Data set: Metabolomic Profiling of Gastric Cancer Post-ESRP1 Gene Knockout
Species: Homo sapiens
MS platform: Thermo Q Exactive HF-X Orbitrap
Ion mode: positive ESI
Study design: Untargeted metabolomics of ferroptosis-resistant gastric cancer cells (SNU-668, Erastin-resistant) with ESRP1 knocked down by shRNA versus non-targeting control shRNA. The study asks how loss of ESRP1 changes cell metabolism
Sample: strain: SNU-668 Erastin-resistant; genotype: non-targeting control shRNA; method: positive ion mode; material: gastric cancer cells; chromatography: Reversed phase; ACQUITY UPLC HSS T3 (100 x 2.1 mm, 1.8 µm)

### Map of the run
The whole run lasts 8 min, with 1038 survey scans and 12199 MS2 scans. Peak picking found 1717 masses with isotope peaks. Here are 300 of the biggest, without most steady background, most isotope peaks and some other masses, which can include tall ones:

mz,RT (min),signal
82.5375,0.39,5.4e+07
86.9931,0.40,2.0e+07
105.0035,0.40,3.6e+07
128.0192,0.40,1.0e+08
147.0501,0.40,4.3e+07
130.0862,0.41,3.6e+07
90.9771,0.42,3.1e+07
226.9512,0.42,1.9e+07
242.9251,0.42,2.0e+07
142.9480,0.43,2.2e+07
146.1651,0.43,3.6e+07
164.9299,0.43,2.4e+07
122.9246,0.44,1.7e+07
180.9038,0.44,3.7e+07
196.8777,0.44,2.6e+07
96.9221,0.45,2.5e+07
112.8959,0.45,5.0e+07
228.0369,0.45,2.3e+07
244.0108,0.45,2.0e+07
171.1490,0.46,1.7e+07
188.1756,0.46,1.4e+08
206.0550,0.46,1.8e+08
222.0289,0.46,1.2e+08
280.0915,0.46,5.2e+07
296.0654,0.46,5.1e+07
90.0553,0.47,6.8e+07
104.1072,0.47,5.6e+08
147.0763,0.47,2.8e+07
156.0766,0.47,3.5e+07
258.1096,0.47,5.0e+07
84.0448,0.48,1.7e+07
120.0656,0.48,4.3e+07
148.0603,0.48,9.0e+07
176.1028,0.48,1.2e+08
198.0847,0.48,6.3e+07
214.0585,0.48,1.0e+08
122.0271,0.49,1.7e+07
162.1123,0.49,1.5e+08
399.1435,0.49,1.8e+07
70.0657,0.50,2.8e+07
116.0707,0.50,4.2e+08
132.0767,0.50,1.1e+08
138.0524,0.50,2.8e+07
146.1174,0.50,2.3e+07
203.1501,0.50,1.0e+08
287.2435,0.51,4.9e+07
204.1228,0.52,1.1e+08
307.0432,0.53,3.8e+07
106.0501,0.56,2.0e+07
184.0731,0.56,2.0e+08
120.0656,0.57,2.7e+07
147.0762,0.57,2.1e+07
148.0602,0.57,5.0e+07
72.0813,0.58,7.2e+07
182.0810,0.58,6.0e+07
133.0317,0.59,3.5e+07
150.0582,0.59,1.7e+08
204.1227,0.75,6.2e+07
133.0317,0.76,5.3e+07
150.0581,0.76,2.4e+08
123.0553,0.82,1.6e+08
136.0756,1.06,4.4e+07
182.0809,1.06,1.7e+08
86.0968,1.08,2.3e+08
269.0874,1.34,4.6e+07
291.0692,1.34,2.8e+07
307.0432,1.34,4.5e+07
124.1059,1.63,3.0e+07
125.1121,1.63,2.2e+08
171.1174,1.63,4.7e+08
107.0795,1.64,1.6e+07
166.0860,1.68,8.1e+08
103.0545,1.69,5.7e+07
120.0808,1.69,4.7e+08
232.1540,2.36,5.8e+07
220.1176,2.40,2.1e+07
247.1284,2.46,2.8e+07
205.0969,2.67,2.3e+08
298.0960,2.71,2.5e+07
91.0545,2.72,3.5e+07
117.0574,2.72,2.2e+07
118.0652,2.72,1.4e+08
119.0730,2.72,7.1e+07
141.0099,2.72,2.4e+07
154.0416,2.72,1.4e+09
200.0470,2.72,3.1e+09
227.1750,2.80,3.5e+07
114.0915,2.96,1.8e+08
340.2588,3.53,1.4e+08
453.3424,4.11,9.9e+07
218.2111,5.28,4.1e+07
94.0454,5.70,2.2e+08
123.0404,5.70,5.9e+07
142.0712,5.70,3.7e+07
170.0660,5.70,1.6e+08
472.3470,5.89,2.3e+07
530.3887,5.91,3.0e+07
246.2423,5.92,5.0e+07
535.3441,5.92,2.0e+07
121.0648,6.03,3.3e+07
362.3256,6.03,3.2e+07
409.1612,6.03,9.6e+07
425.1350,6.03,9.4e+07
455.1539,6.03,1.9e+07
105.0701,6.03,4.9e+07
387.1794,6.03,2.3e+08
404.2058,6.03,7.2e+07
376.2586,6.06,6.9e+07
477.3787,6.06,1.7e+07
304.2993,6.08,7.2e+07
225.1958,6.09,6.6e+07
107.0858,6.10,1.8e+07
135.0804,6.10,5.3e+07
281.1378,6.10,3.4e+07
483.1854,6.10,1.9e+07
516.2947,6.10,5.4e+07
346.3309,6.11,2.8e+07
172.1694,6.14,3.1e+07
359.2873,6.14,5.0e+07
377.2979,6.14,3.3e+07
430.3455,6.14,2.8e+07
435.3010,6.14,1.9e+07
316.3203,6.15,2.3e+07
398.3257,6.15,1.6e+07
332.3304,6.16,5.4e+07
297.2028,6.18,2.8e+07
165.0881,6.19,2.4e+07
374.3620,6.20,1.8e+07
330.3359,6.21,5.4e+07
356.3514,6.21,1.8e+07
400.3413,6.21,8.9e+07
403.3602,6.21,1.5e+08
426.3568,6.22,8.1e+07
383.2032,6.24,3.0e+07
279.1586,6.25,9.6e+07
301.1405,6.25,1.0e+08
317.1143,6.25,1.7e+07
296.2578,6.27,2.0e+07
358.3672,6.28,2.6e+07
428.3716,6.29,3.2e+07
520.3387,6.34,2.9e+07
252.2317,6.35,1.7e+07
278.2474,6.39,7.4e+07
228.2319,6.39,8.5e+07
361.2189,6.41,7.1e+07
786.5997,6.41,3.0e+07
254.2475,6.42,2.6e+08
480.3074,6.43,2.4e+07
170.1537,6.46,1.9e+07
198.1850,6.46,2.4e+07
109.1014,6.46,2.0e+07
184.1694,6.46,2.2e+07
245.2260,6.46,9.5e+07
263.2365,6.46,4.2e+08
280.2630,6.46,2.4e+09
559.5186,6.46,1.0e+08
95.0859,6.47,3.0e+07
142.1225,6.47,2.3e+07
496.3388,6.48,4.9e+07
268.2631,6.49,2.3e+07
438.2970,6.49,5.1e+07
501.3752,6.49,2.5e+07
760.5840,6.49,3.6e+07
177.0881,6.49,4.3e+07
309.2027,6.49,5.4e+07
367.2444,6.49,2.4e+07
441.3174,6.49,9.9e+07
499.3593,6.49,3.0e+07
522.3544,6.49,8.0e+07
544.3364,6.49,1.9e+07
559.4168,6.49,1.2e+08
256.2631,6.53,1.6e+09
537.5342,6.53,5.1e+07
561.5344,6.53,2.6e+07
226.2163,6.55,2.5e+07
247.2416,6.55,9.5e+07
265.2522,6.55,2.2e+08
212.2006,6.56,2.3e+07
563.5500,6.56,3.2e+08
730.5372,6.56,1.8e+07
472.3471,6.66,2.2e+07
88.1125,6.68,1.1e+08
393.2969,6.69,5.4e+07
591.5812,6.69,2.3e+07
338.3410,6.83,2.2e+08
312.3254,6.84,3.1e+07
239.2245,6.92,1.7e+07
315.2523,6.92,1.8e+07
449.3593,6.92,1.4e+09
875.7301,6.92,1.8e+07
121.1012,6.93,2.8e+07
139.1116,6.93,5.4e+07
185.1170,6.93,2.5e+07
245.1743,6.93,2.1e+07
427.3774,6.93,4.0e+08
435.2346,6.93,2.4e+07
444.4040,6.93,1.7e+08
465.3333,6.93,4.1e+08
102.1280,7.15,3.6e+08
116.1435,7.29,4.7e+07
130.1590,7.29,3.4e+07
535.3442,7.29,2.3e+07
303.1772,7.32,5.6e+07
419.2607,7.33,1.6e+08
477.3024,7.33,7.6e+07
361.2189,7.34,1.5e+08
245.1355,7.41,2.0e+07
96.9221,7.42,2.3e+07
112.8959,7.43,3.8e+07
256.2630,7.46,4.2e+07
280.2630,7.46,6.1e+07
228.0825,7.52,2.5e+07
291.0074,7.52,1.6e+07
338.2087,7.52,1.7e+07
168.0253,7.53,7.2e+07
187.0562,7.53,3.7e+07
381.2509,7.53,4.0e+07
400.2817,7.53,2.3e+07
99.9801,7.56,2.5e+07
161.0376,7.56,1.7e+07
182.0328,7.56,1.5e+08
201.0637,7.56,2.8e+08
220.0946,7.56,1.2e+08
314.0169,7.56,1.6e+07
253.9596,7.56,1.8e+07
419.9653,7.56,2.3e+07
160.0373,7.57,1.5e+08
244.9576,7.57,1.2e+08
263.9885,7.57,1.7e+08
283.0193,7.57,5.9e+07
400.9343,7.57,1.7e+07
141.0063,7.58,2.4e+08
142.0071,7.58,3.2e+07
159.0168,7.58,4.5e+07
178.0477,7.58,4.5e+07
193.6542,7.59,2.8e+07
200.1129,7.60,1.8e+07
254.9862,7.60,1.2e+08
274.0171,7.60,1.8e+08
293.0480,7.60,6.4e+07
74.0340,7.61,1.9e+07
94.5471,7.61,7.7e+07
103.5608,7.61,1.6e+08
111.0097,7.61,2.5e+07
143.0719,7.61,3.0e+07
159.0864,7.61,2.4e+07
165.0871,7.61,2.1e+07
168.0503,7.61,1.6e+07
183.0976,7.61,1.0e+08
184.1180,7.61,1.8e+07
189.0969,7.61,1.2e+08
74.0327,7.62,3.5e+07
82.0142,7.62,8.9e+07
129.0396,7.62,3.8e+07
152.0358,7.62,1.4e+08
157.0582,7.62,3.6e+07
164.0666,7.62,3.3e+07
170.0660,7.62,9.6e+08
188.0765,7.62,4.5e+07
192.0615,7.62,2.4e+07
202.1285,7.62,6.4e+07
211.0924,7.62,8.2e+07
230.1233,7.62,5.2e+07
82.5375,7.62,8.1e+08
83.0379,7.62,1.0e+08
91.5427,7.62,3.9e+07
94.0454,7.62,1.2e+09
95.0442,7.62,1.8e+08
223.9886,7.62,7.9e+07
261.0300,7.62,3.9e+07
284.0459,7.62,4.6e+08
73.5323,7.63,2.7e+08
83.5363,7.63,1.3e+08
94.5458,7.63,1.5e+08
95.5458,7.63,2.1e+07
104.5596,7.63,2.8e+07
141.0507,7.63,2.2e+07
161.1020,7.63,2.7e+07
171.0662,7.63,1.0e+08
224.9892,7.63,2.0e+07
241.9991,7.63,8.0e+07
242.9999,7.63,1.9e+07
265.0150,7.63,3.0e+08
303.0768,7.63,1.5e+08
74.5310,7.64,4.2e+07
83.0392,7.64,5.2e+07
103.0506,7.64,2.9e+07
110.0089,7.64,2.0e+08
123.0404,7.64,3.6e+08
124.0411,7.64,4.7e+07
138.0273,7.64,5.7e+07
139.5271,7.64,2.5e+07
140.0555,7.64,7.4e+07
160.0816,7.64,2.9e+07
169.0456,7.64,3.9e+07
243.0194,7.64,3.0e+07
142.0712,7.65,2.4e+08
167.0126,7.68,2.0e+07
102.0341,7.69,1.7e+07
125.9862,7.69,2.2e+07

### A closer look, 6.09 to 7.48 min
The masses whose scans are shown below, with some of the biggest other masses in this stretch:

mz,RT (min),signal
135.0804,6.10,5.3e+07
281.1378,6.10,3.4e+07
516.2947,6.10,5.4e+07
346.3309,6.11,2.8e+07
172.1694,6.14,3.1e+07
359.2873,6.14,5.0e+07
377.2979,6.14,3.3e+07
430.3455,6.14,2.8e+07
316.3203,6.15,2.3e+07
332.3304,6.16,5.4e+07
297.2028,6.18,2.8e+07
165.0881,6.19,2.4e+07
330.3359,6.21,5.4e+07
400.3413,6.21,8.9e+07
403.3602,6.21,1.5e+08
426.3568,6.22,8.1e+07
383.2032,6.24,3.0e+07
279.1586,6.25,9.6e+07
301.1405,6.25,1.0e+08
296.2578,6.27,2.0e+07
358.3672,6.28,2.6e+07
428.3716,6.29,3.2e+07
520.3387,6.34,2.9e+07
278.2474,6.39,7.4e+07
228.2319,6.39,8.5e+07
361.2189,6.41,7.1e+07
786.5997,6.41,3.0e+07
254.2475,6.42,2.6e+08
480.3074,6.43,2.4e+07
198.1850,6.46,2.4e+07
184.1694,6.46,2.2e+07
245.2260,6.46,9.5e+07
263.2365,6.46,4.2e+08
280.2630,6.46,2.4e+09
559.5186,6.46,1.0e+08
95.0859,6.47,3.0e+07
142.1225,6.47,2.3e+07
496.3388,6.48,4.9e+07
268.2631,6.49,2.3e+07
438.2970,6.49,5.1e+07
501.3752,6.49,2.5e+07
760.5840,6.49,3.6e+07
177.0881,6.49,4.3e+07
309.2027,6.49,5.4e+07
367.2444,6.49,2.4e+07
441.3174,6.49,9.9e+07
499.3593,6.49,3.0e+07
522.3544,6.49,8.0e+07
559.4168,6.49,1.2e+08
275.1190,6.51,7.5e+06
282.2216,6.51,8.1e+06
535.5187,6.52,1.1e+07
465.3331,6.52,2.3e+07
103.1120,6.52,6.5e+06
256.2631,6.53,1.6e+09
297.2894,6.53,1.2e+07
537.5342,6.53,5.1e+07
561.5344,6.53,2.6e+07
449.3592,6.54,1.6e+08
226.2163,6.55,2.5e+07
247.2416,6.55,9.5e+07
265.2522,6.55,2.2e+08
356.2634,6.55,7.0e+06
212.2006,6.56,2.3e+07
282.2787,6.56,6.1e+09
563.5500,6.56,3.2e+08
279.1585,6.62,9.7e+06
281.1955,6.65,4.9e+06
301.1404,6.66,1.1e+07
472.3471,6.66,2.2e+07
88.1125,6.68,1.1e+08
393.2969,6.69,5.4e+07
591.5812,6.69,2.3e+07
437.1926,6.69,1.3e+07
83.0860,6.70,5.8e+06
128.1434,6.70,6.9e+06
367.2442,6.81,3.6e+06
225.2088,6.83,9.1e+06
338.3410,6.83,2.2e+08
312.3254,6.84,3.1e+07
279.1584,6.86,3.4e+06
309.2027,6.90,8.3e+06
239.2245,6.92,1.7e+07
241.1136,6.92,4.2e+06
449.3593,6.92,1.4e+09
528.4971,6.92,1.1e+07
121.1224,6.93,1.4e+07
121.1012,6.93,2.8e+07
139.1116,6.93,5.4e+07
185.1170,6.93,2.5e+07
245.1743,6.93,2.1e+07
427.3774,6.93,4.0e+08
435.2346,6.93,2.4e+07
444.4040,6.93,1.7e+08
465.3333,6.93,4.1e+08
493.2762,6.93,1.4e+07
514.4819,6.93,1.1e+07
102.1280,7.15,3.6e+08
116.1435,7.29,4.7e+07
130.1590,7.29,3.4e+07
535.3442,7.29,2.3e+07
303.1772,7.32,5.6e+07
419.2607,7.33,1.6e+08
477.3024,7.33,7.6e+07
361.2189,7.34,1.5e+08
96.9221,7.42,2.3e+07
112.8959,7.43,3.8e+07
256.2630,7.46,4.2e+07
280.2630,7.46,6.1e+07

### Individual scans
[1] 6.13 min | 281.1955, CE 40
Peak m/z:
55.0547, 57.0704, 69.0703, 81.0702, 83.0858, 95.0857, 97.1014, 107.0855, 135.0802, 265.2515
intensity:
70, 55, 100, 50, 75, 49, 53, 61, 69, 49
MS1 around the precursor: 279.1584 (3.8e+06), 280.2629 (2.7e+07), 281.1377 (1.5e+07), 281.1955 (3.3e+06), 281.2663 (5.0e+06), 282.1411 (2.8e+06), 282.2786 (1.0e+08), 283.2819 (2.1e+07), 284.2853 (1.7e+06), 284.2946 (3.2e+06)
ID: Ion C13H29O6+, likely [M+H]+ of C13H28O6; structure open. Estimated probability 0.76. The spectrum may be mixed.
Peak formulas, by exact mass:
135.0802 C9H11O+
107.0855 C8H11+
97.1014 C7H13+
95.0857 C7H11+
83.0858 C6H11+
81.0702 C6H9+
69.0703 C5H9+
57.0704 C4H9+
55.0547 C4H7+

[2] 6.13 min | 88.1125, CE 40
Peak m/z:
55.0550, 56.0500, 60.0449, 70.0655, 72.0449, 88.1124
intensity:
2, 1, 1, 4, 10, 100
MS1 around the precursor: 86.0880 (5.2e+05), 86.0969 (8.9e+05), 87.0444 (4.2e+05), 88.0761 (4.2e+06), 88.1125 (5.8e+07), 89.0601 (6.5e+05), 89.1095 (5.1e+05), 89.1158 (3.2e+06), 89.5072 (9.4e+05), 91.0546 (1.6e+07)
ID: No confident formula. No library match.

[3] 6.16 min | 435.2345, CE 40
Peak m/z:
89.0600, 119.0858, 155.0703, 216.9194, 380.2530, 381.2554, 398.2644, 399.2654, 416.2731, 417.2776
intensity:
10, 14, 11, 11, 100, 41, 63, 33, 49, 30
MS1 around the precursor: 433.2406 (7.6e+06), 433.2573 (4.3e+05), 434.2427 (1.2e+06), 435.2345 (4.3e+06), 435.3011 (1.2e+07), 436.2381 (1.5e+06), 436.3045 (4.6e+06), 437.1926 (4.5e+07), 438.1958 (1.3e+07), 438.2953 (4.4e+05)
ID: Best ion formula, uncertain: C19H40KO8+. This ion alone may not settle the call. The spectrum may be mixed.

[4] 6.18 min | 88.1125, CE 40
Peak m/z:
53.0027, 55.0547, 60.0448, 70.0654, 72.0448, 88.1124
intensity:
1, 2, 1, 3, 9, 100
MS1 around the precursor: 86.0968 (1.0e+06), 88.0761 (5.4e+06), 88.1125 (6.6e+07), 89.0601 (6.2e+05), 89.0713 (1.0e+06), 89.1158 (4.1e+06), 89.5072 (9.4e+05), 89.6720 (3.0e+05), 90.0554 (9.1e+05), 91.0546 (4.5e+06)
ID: No confident formula. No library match.

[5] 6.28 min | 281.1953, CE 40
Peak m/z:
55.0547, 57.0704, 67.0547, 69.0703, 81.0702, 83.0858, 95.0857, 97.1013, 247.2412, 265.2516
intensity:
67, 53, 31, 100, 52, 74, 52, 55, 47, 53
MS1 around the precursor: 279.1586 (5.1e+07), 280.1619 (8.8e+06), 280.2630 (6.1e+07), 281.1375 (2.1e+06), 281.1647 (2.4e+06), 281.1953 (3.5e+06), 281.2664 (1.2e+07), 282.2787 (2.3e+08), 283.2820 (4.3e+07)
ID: Best ion formula, uncertain: C13H29O6+. Estimated probability 0.65. The spectrum may be mixed.
Peak formulas, by exact mass:
97.1013 C7H13+
95.0857 C7H11+
83.0858 C6H11+
81.0702 C6H9+
69.0703 C5H9+
67.0547 C5H7+
57.0704 C4H9+
55.0547 C4H7+

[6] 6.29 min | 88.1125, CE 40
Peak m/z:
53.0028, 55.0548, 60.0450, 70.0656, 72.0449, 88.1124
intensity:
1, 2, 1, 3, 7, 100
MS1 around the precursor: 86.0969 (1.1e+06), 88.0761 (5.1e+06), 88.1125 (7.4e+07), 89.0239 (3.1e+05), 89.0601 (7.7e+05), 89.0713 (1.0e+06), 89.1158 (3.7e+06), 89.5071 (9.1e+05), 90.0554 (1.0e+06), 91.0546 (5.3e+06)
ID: No confident formula. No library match.

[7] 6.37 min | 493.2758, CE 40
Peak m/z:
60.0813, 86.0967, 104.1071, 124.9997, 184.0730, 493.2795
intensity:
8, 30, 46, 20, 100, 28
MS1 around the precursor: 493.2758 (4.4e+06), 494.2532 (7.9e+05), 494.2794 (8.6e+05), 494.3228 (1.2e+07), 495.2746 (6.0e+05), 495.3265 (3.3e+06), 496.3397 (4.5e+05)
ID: Low-mass fragments fit 104.1071 C5H14NO+, 86.0967 C5H12N+, 60.0813 C3H10N+. No confident formula. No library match.

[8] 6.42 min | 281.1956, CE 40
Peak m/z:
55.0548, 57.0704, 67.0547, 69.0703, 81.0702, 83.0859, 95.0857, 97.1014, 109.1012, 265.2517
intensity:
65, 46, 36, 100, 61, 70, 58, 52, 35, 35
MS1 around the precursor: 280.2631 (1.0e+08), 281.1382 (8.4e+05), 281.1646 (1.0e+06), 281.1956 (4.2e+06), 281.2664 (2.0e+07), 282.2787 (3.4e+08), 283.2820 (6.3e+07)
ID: Best ion formula, uncertain: C13H29O6+. Estimated probability 0.65. The spectrum may be mixed.
Peak formulas, by exact mass:
109.1012 C8H13+
97.1014 C7H13+
95.0857 C7H11+
83.0859 C6H11+
81.0702 C6H9+
69.0703 C5H9+
67.0547 C5H7+
57.0704 C4H9+
55.0548 C4H7+

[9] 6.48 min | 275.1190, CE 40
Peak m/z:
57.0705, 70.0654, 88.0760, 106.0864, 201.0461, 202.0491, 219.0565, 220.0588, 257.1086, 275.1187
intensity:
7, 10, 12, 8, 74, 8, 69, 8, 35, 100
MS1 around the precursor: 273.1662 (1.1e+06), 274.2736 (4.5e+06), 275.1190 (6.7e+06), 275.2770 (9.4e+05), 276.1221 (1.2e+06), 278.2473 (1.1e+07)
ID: Precursor loses H2O to 257.1086, C4H8 to 219.0565. Low-mass fragments fit 106.0864 C4H12NO2+, 88.0760 C4H10NO+, 70.0654 C4H8N+, 57.0705 C4H9+. Tentative formulas, best first: C15H16FN2O2+, score 0.11. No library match.

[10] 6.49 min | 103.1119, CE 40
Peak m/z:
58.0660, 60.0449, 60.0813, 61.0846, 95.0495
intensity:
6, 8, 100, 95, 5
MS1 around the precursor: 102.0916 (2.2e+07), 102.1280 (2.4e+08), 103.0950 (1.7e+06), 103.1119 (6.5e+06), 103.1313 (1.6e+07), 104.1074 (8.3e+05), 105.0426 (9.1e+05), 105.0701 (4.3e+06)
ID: Best ion formula, uncertain: C6H15O+. This ion alone may not settle the call. The spectrum may be mixed.

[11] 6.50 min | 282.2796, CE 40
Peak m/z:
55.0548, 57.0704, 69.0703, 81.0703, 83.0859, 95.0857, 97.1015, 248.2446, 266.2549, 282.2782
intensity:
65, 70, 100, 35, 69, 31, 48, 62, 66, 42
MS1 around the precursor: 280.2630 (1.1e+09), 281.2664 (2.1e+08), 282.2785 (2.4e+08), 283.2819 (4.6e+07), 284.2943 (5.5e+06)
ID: Best ion formula, uncertain: C18H36NO+. This scan alone may not settle the call. Estimated probability 0.80.
Peak formulas, by exact mass:
282.2782 C18H36NO+ (precursor)
97.1015 C7H13+
95.0857 C7H11+
83.0859 C6H11+
81.0703 C6H9+
69.0703 C5H9+
57.0704 C4H9+
55.0548 C4H7+

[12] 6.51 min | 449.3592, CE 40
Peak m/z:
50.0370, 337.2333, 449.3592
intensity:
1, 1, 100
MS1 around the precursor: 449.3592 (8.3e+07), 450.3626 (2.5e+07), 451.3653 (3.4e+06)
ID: Best ion formula, uncertain: C26H50NaO4+. This scan alone may not settle the call.

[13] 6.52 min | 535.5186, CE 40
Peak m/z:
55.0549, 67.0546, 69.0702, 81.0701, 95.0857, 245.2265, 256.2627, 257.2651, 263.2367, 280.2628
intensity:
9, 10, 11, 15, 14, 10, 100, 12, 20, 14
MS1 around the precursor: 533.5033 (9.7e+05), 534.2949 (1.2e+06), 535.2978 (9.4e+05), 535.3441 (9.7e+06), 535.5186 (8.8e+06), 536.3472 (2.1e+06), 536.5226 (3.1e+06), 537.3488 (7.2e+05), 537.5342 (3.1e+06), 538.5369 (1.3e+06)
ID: Low-mass fragments fit 95.0857 C7H11+, 81.0701 C6H9+, 69.0702 C5H9+, 67.0546 C5H7+. No confident formula. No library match. The spectrum may be mixed.

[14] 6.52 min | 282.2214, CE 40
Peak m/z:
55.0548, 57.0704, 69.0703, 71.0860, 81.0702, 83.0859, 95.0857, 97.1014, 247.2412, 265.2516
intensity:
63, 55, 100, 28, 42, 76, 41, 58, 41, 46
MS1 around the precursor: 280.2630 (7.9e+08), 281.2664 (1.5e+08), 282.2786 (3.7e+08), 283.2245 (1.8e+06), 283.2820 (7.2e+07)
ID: Best ion formula, uncertain: C20H28N+. Estimated probability 0.81. The spectrum may be mixed.
Peak formulas, by exact mass:
97.1014 C7H13+
95.0857 C7H11+
83.0859 C6H11+
81.0702 C6H9+
71.0860 C5H11+
69.0703 C5H9+
57.0704 C4H9+
55.0548 C4H7+

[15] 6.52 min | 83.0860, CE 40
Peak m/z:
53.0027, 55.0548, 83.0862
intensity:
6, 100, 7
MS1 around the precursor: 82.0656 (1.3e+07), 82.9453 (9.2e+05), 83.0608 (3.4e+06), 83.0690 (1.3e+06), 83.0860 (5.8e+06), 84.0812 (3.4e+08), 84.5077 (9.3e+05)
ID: Precursor loses C2H4 to 55.0548. Low-mass fragments fit 55.0548 C4H7+. No confident formula. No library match. The spectrum may be mixed.

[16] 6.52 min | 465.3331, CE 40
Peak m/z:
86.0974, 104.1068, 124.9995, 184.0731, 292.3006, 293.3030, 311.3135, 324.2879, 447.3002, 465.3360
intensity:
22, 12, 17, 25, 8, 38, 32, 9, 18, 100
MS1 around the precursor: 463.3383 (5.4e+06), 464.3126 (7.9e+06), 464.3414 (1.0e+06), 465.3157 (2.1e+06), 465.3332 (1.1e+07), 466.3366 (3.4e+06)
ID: Low-mass fragments fit 104.1068 C5H14NO+. No confident formula. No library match.

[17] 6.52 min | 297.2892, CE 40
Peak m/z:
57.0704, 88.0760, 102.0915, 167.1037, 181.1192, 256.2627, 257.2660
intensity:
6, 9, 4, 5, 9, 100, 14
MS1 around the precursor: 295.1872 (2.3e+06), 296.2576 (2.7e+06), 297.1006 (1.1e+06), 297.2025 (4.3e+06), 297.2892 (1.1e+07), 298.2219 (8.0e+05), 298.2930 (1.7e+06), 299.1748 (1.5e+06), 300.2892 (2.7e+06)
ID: Best ion formula, uncertain: C18H37N2O+. Estimated probability 0.77.
Peak formulas, by exact mass:
256.2627 C16H34NO+ (loss of C2H3N)
102.0915 C5H12NO+
88.0760 C4H10NO+
57.0704 C4H9+

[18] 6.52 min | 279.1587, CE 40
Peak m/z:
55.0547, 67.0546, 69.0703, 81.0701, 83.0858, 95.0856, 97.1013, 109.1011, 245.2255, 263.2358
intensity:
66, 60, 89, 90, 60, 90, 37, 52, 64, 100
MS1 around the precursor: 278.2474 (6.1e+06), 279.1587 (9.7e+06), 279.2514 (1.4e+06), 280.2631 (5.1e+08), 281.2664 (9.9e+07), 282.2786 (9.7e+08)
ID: Ion C16H23O4+, likely [M+H]+ of C16H22O4; structure open. Estimated probability 0.98. Likely class: Benzene and substituted derivatives.
Peak formulas, by exact mass:
109.1011 C8H13+
97.1013 C7H13+
95.0856 C7H11+
83.0858 C6H11+
81.0701 C6H9+
69.0703 C5H9+
67.0546 C5H7+
55.0547 C4H7+

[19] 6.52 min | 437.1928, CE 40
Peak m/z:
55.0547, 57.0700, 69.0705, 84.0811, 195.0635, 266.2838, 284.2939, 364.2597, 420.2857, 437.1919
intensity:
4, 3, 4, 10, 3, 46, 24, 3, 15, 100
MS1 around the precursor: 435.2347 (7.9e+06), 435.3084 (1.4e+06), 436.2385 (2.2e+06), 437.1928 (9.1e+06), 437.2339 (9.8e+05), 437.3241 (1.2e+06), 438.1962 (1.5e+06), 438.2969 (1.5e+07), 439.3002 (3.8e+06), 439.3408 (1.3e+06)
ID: Low-mass fragments fit 84.0811 C5H10N+, 69.0705 C5H9+, 57.0700 C4H9+, 55.0547 C4H7+. No confident formula. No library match.

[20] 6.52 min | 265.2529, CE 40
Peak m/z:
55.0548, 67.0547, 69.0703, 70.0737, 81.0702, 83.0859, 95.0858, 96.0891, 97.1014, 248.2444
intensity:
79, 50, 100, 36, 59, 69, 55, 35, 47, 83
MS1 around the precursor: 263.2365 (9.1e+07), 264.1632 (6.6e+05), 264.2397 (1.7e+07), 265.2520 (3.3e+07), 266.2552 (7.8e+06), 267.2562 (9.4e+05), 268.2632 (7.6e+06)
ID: Best ion formula, uncertain: C18H33O+. This ion alone may not settle the call. Estimated probability 0.79.
Peak formulas, by exact mass:
97.1014 C7H13+
95.0858 C7H11+
83.0859 C6H11+
81.0702 C6H9+
69.0703 C5H9+
67.0547 C5H7+
55.0548 C4H7+

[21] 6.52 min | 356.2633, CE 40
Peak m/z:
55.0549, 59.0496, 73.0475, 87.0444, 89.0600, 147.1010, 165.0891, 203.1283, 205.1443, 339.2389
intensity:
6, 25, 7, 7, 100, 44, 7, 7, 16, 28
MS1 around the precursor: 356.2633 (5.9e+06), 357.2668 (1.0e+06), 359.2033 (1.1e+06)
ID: Ion C16H38NO7+, likely [M+NH4]+ of C16H34O7; structure open. Estimated probability 0.86. Likely class: Organooxygen compounds.
Peak formulas, by exact mass:
339.2389 C16H35O7+ (loss of NH3)
147.1010 C7H15O3+
89.0600 C4H9O2+
87.0444 C4H7O2+
59.0496 C3H7O+
55.0549 C4H7+

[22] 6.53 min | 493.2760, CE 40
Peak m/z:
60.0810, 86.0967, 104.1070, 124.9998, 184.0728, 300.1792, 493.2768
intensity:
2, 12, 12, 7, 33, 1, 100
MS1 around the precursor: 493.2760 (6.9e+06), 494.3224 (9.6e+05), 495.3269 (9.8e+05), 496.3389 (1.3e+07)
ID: Low-mass fragments fit 104.1070 C5H14NO+, 86.0967 C5H12N+, 60.0810 C3H10N+. No confident formula. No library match.

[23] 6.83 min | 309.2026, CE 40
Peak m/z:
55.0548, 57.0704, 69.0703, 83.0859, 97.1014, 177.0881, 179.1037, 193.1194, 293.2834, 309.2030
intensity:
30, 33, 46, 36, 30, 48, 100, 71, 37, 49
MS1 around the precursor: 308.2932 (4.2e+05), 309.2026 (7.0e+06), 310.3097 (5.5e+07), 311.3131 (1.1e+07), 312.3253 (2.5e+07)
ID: Low-mass fragments fit 97.1014 C7H13+, 83.0859 C6H11+, 69.0703 C5H9+, 57.0704 C4H9+, 55.0548 C4H7+. No confident formula. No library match.

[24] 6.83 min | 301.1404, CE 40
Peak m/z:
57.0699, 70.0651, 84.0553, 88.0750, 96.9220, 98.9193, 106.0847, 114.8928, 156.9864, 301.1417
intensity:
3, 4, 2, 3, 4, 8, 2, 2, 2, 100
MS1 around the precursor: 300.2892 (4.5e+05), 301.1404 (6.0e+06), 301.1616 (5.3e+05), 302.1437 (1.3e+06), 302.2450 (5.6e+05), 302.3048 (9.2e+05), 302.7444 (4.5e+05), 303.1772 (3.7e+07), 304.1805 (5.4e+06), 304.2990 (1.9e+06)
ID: Low-mass fragments fit 84.0553 C3H6N3+, 70.0651 C4H8N+, 57.0699 C4H9+. No confident formula. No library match.

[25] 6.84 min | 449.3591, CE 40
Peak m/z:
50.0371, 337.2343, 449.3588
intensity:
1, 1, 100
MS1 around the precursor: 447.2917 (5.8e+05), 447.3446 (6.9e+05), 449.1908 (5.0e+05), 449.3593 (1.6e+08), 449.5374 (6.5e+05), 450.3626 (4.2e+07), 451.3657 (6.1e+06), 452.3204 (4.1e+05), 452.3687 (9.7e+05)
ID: Ion C26H50NaO4+, likely [M+Na]+ of C26H50O4; structure open. Estimated probability 0.78. Likely class: Fatty Acyls.
Ranked candidates for C26H50O4 [M+Na]+:
bis (2ethylhexyl) sebacate, CCCCC(CC)COC(=O)CCCCCCCCC(=O)OCC(CC)CCCC, p=0.16
Dioctyl sebacate, CCCCCCCCOC(=O)CCCCCCCCC(=O)OCCCCCCCC, p=0.12
bis(6-methylheptyl) decanedioate, CC(C)CCCCCOC(=O)CCCCCCCCC(=O)OCCCCCC(C)C, p=0.07
other, p=0.65
Peak formulas, by exact mass:
449.3588 C26H50NaO4+ (precursor)
337.2343 C18H34NaO4+

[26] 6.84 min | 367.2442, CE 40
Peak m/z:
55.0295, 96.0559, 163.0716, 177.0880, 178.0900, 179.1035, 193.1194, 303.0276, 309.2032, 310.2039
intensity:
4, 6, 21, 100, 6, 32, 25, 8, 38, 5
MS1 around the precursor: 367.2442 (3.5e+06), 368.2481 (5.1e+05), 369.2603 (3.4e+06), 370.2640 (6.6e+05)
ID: Low-mass fragments fit 96.0559 C4H6N3+. Tentative formulas, best first: C17H31N6O3+, score 0.34. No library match.

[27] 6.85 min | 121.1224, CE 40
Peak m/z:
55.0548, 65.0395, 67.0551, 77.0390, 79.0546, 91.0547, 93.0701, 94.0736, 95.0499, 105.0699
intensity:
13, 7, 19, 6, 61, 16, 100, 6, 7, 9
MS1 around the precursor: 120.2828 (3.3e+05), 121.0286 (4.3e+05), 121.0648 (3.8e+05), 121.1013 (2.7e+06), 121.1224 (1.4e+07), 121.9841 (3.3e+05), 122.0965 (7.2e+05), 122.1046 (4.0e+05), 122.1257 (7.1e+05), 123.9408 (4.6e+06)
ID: No confident formula. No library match.

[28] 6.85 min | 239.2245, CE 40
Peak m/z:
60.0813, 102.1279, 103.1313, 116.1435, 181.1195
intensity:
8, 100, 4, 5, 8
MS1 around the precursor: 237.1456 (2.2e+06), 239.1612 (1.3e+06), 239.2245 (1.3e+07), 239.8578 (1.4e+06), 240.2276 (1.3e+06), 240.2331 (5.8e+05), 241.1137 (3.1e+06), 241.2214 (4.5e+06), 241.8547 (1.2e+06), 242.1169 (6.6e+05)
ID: Low-mass fragments fit 102.1279 C6H16N+, 60.0813 C3H10N+. No confident formula. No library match.

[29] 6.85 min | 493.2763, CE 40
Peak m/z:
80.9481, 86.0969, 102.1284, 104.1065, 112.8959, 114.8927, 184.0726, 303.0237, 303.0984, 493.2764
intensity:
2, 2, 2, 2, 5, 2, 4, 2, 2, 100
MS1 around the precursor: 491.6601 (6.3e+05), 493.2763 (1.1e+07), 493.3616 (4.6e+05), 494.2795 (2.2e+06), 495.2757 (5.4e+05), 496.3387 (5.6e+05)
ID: Low-mass fragments fit 104.1065 C5H14NO+, 86.0969 C5H12N+. No confident formula. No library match.

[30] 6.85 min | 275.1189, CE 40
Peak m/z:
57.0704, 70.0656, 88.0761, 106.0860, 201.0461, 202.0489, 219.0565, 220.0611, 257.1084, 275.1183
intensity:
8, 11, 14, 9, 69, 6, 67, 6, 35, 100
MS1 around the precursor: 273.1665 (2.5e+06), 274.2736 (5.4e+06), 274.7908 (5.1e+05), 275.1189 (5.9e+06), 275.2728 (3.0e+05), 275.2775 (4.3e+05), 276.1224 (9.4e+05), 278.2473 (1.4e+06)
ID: Precursor loses H2O to 257.1084, C4H8 to 219.0565. Low-mass fragments fit 106.0860 C4H12NO2+, 88.0761 C4H10NO+, 70.0656 C4H8N+, 57.0704 C4H9+. No confident formula. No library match.

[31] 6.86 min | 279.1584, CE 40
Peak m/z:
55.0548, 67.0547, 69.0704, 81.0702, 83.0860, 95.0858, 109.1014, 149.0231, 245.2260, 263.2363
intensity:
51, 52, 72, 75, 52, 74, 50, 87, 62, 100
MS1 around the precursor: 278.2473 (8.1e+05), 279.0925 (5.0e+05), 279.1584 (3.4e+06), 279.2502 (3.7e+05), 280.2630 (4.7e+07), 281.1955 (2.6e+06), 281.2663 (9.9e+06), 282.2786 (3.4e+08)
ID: Ion C16H23O4+, likely [M+H]+ of C16H22O4; structure open. Estimated probability 0.98.
Peak formulas, by exact mass:
149.0231 C8H5O3+
109.1014 C8H13+
95.0858 C7H11+
83.0860 C6H11+
81.0702 C6H9+
69.0704 C5H9+
67.0547 C5H7+
55.0548 C4H7+

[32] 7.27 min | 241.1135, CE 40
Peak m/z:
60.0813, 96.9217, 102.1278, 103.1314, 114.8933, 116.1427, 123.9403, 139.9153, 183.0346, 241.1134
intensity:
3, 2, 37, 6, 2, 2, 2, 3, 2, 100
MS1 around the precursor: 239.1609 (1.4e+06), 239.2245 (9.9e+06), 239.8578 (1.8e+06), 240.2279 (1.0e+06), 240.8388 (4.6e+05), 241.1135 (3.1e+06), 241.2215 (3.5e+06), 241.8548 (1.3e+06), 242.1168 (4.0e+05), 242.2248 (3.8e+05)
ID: Low-mass fragments fit 60.0813 C3H10N+. No confident formula. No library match. The spectrum may be mixed.

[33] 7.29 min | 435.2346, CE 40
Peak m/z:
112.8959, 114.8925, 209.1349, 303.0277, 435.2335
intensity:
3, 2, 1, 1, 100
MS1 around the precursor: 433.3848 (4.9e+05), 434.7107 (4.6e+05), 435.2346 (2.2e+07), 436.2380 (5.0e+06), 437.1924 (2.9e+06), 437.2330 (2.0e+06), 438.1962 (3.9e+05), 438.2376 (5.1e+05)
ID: The ion is C19H40KO8+. This ion alone may not settle the call.

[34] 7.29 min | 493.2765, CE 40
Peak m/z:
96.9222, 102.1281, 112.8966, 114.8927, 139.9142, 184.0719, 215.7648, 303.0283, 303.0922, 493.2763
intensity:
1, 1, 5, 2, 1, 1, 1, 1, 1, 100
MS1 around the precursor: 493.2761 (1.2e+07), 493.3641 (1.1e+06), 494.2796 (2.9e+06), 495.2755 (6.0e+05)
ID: The ion is C22H46KO9+. This ion alone may not settle the call.

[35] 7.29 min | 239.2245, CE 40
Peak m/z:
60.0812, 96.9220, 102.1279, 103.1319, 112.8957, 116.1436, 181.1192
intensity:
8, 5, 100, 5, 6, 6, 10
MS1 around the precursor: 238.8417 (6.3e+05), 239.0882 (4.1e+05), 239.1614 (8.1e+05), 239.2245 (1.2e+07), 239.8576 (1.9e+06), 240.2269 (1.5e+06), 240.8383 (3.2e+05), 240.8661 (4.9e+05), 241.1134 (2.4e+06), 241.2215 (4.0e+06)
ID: Low-mass fragments fit 116.1436 C7H18N+, 102.1279 C6H16N+, 60.0812 C3H10N+. No confident formula. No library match.

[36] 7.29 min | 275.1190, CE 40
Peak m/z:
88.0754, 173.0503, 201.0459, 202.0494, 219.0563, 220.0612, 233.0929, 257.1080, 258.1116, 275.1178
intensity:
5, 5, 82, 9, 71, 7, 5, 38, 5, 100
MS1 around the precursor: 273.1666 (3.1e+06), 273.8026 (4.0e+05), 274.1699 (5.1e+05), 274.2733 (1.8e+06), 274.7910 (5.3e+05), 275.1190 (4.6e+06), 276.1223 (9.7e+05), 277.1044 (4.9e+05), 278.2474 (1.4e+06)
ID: Precursor loses H2O to 257.1080, C4H8 to 219.0563. Low-mass fragments fit 88.0754 C4H10NO+. No confident formula. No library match.

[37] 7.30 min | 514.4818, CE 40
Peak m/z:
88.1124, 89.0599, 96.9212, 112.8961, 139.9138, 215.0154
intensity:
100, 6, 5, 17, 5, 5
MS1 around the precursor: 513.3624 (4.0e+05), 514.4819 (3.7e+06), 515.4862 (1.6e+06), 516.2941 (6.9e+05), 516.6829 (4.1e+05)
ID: Best ion formula, uncertain: C31H64NO4+. This scan alone may not settle the call. Estimated probability 0.80.

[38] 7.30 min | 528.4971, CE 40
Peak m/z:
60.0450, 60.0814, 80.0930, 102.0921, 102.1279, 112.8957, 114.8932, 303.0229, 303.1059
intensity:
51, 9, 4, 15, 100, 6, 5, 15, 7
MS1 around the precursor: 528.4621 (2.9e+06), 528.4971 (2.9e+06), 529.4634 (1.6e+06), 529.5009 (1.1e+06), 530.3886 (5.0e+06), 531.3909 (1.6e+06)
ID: Low-mass fragments fit 102.1279 C6H16N+, 60.0814 C3H10N+, 60.0450 C2H6NO+. Tentative formulas, best first: C32H66NO4+, score 0.90. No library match. The spectrum may be mixed.

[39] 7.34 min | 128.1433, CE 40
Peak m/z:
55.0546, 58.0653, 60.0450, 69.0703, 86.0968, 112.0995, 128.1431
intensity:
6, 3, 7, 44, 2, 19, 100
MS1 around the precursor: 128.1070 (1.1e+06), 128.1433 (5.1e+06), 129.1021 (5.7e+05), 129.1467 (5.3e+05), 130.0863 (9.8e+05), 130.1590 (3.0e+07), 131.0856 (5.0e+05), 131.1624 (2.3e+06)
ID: The ion is C8H18N+. Estimated probability 1.00.
Peak formulas, by exact mass:
128.1431 C8H18N+ (precursor)
86.0968 C5H12N+ (loss of C3H6)
69.0703 C5H9+ (loss of C3H9N)
58.0653 C3H8N+ (loss of C5H10)
55.0546 C4H7+ (loss of C4H11N)

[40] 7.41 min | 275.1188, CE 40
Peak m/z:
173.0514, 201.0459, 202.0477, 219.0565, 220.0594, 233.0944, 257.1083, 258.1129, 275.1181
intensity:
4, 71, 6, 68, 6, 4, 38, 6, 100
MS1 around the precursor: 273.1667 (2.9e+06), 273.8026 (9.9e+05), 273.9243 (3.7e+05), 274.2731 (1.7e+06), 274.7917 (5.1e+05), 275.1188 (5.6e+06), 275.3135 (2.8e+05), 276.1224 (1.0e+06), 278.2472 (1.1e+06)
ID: Precursor loses H2O to 257.1083, C4H8 to 219.0565. Tentative formulas, best first: C16H20O2P+, score 0.92; C15H16FN2O2+, score 0.08. Top candidate: [M+H]+ of C16H19O2P. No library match.

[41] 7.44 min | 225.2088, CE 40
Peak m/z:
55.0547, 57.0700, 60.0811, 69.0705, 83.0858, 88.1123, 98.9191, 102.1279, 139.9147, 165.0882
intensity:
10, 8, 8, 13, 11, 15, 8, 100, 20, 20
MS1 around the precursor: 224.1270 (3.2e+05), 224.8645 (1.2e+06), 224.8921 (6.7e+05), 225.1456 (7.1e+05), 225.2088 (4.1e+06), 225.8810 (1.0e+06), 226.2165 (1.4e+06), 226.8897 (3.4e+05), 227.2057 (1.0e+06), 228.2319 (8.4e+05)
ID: Low-mass fragments fit 102.1279 C6H16N+, 88.1123 C5H14N+, 60.0811 C3H10N+. No confident formula. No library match.

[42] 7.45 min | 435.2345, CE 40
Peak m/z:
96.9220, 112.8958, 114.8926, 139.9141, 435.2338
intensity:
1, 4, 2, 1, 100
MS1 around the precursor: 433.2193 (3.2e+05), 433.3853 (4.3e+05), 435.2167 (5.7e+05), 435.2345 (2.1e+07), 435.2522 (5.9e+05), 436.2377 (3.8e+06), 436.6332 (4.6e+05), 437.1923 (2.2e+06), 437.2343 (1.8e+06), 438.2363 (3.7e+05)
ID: The ion is C19H40KO8+. This ion alone may not settle the call.

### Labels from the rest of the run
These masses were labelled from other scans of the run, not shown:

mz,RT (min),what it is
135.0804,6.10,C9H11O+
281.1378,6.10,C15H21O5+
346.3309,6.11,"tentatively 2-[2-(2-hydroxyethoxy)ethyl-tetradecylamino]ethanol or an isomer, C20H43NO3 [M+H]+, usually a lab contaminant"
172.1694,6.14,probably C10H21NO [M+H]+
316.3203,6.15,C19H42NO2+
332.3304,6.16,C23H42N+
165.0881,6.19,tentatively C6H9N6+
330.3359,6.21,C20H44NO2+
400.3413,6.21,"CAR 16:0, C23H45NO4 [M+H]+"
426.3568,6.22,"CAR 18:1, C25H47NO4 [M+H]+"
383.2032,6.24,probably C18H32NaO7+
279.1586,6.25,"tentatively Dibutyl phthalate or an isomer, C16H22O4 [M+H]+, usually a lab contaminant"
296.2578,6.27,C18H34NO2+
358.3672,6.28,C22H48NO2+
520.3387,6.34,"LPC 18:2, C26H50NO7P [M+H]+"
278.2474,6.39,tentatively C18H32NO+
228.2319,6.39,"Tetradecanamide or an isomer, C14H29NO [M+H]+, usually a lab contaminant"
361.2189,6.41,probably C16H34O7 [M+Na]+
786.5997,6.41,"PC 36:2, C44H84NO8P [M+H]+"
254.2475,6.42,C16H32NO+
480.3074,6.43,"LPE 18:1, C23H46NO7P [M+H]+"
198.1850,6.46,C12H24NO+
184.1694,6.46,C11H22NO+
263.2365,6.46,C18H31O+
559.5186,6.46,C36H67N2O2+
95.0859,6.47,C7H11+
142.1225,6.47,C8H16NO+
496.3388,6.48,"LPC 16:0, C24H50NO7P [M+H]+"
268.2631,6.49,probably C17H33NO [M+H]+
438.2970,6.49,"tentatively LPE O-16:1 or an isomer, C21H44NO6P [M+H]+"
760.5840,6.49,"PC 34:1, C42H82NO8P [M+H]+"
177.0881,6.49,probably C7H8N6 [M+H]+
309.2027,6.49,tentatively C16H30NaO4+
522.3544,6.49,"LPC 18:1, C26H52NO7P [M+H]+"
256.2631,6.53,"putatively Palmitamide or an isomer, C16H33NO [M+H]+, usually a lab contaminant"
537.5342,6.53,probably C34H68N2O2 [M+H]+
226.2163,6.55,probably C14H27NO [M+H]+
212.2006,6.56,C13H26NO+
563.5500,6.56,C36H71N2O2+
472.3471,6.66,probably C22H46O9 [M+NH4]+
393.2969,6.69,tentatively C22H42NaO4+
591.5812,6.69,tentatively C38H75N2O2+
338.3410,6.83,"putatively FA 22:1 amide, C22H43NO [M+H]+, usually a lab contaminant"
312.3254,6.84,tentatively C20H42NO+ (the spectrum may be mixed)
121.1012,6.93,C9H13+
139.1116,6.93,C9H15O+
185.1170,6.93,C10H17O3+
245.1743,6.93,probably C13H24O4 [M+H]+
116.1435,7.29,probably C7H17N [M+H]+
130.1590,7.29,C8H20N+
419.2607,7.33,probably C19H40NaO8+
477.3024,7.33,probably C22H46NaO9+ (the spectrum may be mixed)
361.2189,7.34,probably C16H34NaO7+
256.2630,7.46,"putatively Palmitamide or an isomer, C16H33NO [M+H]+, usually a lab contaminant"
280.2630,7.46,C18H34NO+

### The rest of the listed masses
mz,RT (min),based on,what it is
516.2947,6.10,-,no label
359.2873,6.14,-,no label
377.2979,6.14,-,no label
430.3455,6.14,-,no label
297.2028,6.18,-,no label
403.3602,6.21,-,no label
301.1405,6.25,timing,"probably [M+Na]+ of the molecule that gives 279.1586 (tentatively Dibutyl phthalate or an isomer), usually a lab contaminant"
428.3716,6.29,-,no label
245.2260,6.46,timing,probably [M+H-H2O]+ of the molecule that gives 263.2365 (C18H30O)
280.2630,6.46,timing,probably [M+NH4]+ of the molecule that gives 263.2365 (C18H30O)
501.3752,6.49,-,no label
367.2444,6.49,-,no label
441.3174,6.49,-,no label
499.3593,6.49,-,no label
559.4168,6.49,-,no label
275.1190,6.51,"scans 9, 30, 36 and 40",no label
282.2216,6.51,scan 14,tentatively C20H28N+ (the spectrum may be mixed)
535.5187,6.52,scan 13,no label
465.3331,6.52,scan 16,no label
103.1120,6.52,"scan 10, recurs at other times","tentatively C6H15O+ (the spectrum may be mixed) (perhaps background, or a peak's tail)"
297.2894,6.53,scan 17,tentatively C18H37N2O+
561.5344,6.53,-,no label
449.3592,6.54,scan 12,tentatively C26H50NaO4+
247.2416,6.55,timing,probably [M+H-H2O]+ of the molecule that gives 265.2522 (tentatively C18H32O)
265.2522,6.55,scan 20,"tentatively C18H33O+, which with 282.2787 and 247.2416 fits [M+H]+ of C18H32O"
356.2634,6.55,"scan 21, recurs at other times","probably C16H34O7 [M+NH4]+ (perhaps background, or a peak's tail)"
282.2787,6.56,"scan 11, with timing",probably [M+NH4]+ of the molecule that gives 265.2522 (tentatively C18H32O)
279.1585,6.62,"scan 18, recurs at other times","probably C16H22O4 [M+H]+ (perhaps background, or a peak's tail)"
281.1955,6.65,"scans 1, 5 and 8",probably C13H28O6 [M+H]+ (the spectrum may be mixed)
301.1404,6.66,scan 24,no label
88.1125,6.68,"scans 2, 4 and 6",no label
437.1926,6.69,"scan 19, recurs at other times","no label (perhaps background, or a peak's tail)"
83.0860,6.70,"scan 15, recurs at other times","no label (perhaps background, or a peak's tail)"
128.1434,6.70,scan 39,C8H18N+
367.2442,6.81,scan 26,no label
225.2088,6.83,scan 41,no label
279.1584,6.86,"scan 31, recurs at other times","probably C16H22O4 [M+H]+ (perhaps background, or a peak's tail)"
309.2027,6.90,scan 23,no label
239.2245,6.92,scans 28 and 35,no label
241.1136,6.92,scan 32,no label
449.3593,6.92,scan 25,probably C26H50O4 [M+Na]+
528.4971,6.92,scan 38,no label
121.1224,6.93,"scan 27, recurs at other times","no label (perhaps background, or a peak's tail)"
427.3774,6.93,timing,probably [M+H]+ of the molecule that gives 449.3593 (C26H50O4)
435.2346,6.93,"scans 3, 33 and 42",tentatively C19H40KO8+ (the spectrum may be mixed)
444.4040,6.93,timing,probably [M+NH4]+ of the molecule that gives 449.3593 (C26H50O4)
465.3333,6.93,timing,probably [M+K]+ of the molecule that gives 449.3593 (C26H50O4)
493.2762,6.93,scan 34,probably C22H46KO9+
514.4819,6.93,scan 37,tentatively C31H64NO4+
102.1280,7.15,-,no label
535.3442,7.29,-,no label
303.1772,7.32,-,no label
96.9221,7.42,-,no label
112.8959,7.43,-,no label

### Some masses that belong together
- At 6.25 min, 2 masses probably come from one molecule, tentatively Dibutyl phthalate or an isomer (C16H22O4), usually a lab contaminant: 279.1586 [M+H]+ and 301.1405 [M+Na]+.
- At 6.46 min, 3 masses probably come from one molecule, C18H30O: 263.2365 [M+H]+, 280.2630 [M+NH4]+ and 245.2260 [M+H-H2O]+.
- At 6.55 min, 3 masses probably come from one molecule, C18H32O: 265.2522 [M+H]+, 282.2787 [M+NH4]+ and 247.2416 [M+H-H2O]+.
- At 6.92 min, 4 masses probably come from one molecule, C26H50O4: 449.3593 [M+Na]+, 427.3774 [M+H]+, 444.4040 [M+NH4]+ and 465.3333 [M+K]+.